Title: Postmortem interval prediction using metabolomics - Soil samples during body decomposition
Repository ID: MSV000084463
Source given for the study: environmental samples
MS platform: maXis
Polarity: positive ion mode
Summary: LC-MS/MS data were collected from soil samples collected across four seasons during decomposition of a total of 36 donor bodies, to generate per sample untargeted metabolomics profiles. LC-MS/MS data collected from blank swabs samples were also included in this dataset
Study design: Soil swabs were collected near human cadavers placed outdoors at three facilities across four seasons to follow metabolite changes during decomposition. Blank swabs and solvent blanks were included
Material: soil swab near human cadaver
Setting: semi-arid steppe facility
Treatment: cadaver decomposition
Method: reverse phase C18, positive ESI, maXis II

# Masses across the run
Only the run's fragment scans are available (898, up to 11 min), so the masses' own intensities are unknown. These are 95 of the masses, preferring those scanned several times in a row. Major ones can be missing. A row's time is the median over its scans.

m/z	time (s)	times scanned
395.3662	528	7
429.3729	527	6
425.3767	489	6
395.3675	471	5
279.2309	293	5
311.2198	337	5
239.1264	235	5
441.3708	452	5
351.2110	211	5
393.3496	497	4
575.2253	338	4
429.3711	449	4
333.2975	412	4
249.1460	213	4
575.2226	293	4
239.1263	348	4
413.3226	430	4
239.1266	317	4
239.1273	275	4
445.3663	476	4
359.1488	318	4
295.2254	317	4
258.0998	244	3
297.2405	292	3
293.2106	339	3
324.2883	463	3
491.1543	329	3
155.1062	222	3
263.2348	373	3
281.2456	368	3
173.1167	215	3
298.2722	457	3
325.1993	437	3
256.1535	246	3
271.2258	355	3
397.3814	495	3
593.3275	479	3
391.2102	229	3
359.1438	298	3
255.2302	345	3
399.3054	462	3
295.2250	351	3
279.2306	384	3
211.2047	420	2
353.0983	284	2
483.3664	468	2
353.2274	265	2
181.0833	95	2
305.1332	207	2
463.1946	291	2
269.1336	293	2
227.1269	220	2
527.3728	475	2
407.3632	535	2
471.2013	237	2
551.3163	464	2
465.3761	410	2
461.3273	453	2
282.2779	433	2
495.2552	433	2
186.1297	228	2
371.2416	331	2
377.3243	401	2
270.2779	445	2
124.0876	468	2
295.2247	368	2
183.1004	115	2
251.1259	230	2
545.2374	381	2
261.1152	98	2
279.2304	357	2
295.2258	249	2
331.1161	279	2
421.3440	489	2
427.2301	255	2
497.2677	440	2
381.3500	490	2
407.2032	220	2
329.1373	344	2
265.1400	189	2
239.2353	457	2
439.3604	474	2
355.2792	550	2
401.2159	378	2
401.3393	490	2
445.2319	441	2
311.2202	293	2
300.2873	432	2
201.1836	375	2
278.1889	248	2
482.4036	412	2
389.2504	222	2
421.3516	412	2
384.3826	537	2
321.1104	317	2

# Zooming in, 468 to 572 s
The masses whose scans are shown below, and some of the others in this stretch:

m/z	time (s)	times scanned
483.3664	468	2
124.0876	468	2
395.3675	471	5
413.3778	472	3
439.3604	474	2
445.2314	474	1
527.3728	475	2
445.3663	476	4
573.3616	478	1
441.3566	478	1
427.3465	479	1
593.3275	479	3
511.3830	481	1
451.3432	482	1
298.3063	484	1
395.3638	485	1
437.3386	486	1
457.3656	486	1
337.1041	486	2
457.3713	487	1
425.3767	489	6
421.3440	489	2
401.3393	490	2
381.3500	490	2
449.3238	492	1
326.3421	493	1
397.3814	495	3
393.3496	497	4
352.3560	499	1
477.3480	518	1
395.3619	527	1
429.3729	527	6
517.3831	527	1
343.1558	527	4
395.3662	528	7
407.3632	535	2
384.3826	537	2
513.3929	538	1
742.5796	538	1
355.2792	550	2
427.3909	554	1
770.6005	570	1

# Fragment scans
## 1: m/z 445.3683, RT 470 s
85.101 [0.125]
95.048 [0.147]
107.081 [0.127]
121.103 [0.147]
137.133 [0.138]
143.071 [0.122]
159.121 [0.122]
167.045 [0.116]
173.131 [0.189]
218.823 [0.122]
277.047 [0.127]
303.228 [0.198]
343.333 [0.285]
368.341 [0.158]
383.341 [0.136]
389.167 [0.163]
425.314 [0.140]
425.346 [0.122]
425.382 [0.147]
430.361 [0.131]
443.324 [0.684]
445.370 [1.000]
Best ion formula, uncertain: C29H49O3+. A better scan would help confirm this. Much of the strong signal is not assigned to this ion.

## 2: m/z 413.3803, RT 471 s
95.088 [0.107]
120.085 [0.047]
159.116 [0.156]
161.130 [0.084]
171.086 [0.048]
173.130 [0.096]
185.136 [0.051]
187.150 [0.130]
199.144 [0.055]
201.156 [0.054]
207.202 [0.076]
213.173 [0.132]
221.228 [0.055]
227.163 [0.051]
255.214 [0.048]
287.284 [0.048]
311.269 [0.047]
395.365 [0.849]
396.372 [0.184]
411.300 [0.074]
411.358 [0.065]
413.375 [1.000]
Composition C29H49O+; not identified further. A better scan would help confirm this. Confidence 0.96.
Ranked candidates for C29H48O [M+H]+:
- 4,4-dimethyl-8,14-cholestadien-3beta-ol, CC(C)CCCC(C)C1CC=C2C3=C(CCC21C)C1(C)CCC(O)C(C)(C)C1CC3 (0.08)
- CC(C)CCCC(C)C1CCC2C3=CC=C4CCC(O)CCC4(C)C(CCC21C)C3 (0.04)
- something else (0.88)
Fragment ions:
- m/z 413.375 precursor
- m/z 395.365 C29H47+
- m/z 221.228 C16H29+
- m/z 159.116 C12H15+

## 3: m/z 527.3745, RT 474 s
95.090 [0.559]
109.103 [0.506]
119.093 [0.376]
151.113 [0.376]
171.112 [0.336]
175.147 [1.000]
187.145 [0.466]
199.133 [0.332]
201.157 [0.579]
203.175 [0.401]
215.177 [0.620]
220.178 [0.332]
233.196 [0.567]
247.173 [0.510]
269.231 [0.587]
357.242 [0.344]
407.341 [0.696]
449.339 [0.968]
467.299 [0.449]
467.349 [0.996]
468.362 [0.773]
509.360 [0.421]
Composition C33H51O5+; not identified further. A better scan would help confirm this. Much of the strong signal is not assigned to this ion.

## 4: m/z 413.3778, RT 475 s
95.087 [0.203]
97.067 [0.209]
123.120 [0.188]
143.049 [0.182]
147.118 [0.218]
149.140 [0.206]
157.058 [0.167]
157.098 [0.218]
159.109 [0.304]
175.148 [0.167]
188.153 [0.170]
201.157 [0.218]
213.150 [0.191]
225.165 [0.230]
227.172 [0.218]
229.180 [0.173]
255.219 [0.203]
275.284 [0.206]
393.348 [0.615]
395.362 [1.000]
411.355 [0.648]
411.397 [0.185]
Best ion formula, uncertain: C29H49O+. Much of the strong signal is not assigned to this ion.

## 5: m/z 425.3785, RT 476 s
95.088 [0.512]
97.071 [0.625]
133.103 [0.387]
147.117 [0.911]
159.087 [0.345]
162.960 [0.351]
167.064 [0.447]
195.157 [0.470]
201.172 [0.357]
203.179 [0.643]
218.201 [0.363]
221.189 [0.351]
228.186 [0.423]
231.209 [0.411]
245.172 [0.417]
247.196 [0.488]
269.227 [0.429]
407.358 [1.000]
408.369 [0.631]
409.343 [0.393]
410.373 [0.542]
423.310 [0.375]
Best ion formula, uncertain: C30H49O+. A better scan would help confirm this. Much of the strong signal is not assigned to this ion.

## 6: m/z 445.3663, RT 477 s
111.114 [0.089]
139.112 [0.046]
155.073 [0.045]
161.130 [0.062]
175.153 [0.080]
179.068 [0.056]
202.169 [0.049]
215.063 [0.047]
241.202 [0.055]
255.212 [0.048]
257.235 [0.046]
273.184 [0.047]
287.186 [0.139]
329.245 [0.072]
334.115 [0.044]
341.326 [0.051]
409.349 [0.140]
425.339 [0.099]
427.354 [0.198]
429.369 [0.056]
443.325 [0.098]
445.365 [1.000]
Best ion formula, uncertain: C29H49O3+.

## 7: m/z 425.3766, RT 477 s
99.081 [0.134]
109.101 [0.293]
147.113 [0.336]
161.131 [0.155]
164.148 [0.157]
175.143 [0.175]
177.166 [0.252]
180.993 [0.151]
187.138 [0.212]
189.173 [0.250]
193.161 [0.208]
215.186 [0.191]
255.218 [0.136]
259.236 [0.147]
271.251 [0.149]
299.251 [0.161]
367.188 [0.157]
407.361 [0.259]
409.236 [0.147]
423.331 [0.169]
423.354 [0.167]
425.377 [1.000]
Best ion formula, uncertain: C30H49O+. A better scan would help confirm this. Much of the strong signal is not assigned to this ion.

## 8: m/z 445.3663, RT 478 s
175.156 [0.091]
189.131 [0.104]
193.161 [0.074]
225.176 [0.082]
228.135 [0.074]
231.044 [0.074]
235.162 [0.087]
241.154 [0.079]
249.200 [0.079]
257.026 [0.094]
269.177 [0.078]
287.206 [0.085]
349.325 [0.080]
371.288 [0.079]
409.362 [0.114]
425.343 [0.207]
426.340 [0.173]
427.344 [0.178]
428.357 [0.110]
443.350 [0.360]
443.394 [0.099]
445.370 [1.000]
Best ion formula, uncertain: C29H49O3+. A better scan would help confirm this.

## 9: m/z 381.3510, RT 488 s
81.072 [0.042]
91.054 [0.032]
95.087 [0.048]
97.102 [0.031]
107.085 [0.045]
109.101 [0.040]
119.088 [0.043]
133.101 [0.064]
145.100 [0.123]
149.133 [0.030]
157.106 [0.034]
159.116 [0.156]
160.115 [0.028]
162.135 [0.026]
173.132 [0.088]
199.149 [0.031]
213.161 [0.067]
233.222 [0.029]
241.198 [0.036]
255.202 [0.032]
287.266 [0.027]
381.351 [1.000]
Composition C28H45+; not identified further. A better scan would help confirm this. Confidence 0.91.
Fragment ions:
- m/z 241.198 C18H25+
- m/z 199.149 C15H19+
- m/z 173.132 C13H17+
- m/z 159.116 C12H15+
- m/z 149.133 C11H17+
- m/z 145.100 C11H13+
- m/z 133.101 C10H13+
- m/z 109.101 C8H13+
- m/z 107.085 C8H11+
- m/z 97.102 C7H13+
- m/z 95.087 C7H11+
- m/z 91.054 C7H7+

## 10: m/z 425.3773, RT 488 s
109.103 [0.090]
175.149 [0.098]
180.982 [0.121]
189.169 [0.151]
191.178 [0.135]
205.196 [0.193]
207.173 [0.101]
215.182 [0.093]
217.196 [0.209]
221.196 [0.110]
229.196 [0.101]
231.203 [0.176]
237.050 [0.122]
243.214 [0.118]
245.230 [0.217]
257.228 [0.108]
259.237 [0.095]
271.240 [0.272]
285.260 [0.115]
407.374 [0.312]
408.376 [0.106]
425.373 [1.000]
Composition C30H49O+; not identified further.

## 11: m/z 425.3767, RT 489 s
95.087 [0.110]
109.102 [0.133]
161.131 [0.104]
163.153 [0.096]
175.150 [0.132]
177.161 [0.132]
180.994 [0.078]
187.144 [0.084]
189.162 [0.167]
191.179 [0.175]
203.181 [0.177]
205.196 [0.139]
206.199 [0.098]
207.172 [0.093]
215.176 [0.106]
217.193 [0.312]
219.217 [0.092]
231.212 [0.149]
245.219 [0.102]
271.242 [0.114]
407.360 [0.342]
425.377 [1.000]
Composition C30H49O+; not identified further. Confidence 0.99. Class: Prenol lipids.
Fragment ions:
- m/z 425.377 precursor
- m/z 271.242 C20H31+
- m/z 231.212 C17H27+
- m/z 217.193 C16H25+
- m/z 207.172 C14H23O+
- m/z 205.196 C15H25+
- m/z 203.181 C15H23+
- m/z 191.179 C14H23+
- m/z 189.162 C14H21+
- m/z 161.131 C12H17+
- m/z 109.102 C8H13+
- m/z 95.087 C7H11+

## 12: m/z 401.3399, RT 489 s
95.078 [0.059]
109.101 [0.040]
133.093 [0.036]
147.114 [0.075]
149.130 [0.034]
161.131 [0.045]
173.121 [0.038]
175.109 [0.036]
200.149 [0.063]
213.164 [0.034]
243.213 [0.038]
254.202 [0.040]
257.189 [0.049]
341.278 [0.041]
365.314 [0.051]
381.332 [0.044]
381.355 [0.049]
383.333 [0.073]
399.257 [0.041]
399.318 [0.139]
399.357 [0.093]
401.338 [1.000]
Best ion formula, uncertain: C27H45O2+.

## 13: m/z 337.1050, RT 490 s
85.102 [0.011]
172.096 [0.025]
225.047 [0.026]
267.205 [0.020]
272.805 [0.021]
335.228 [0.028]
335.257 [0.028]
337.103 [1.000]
Composition C18H18NaO5+; not identified further. This ion alone may not settle the call.

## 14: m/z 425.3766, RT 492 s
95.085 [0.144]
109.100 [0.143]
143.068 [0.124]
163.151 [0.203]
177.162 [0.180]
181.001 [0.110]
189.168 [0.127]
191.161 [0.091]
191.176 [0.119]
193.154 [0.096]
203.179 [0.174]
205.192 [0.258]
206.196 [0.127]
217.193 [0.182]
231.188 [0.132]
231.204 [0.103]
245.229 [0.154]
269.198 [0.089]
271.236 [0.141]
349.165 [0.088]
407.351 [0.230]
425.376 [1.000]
Best ion formula, uncertain: C30H49O+.

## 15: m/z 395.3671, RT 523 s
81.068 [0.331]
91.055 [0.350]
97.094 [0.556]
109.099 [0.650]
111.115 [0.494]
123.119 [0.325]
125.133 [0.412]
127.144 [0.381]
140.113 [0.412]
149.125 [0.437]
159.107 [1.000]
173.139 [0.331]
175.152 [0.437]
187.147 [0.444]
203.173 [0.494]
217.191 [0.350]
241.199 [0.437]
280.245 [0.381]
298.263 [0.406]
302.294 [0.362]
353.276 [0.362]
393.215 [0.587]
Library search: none. Formula: undetermined. By mass alone: 125.133 C9H17+, 111.115 C8H15+.

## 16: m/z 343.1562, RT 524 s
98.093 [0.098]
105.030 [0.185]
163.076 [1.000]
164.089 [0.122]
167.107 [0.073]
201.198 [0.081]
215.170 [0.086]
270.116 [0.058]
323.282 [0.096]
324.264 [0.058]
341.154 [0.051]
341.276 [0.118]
Likely Di(propylene glycol) dibenzoate, CC(COCC(C)OC(=O)c1ccccc1)OC(=O)c1ccccc1 (C20H22O5, [M+H]+). A better scan would help confirm this. Confidence 0.76.
Ranked candidates for C20H22O5 [M+H]+:
- Di(propylene glycol) dibenzoate, CC(COCC(C)OC(=O)c1ccccc1)OC(=O)c1ccccc1 (0.76)
- 2-(2-benzoyloxypropoxy)propyl benzoate, CC(COC(=O)c1ccccc1)OCC(C)OC(=O)c1ccccc1 (0.04)
- something else (0.20)
Fragment ions:
- m/z 167.107 C10H15O2+
- m/z 163.076 C10H11O2+ from *CC(C)OC(=O)c1ccccc1

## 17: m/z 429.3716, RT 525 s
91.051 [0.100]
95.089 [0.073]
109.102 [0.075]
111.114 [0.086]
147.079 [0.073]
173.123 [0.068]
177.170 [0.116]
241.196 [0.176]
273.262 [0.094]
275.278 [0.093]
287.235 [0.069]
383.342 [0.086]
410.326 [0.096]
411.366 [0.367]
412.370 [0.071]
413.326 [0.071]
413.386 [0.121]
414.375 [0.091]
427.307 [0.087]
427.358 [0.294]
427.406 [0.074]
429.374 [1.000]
Best ion formula, uncertain: C29H49O2+.

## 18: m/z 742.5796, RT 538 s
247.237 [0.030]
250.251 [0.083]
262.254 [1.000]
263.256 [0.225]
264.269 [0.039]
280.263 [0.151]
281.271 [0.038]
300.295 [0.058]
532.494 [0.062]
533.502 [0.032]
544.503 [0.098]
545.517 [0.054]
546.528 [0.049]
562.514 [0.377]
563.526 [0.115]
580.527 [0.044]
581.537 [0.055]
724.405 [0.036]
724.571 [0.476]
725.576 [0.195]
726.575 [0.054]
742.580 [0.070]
Composition C42H80NO9+; not identified further. Confidence 0.99. Class: Sphingolipids.
Fragment ions:
- m/z 742.580 precursor
- m/z 724.571 C42H78NO8+
- m/z 580.527 C36H70NO4+
- m/z 562.514 C36H68NO3+
- m/z 546.528 C36H68NO2+
- m/z 545.517 C33H69O5+
- m/z 532.494 C31H66NO5+
- m/z 280.263 C18H34NO+
- m/z 262.254 C18H32N+
- m/z 250.251 C17H32N+

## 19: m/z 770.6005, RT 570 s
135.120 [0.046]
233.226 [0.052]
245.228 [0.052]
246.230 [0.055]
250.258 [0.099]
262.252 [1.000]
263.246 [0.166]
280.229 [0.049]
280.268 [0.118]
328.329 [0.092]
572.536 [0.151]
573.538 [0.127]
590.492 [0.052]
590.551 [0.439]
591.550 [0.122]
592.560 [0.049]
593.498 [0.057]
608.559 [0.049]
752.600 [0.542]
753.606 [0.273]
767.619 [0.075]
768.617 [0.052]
Likely formula C44H83NO9 ([M+H]+, ion C44H84NO9+). Confidence 0.94. Class: Sphingolipids.
Fragment ions:
- m/z 752.600 C44H82NO8+
- m/z 608.559 C38H74NO4+
- m/z 593.498 C33H69O8+
- m/z 591.550 C42H71O+
- m/z 590.551 C38H72NO3+
- m/z 572.536 C38H70NO2+
- m/z 280.229 C17H30NO2+
- m/z 262.252 C18H32N+
- m/z 245.228 C18H29+
- m/z 233.226 C17H29+

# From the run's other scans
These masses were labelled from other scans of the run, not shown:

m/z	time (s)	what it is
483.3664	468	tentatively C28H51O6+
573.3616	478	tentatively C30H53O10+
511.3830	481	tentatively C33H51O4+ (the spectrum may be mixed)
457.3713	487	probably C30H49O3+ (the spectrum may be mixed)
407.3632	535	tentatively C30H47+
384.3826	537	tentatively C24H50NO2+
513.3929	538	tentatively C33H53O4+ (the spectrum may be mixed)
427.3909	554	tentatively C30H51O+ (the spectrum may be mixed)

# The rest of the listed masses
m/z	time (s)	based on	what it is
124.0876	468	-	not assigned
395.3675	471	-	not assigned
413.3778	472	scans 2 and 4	probably C29H49O+
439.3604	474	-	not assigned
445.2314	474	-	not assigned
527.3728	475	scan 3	probably C33H51O5+ (the spectrum may be mixed)
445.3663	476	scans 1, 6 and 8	tentatively C29H49O3+ (the spectrum may be mixed)
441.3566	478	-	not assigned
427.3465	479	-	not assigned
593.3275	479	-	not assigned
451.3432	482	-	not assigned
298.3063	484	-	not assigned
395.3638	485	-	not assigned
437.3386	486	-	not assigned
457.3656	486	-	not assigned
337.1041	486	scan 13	probably C18H18NaO5+
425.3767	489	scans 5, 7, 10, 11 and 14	tentatively C30H49O+ (the spectrum may be mixed)
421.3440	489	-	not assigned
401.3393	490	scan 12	tentatively C27H45O2+
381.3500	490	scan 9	probably C28H45+
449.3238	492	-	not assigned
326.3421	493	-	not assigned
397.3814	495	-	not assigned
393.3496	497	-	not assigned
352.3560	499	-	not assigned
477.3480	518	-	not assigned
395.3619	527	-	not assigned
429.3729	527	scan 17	tentatively C29H49O2+
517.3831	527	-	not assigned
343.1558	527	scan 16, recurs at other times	likely Di(propylene glycol) dibenzoate, C20H22O5 [M+H]+, usually a lab contaminant (perhaps background, or a peak's tail)
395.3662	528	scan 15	not assigned
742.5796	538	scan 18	C42H80NO9+
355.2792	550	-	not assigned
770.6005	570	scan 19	probably C44H83NO9 [M+H]+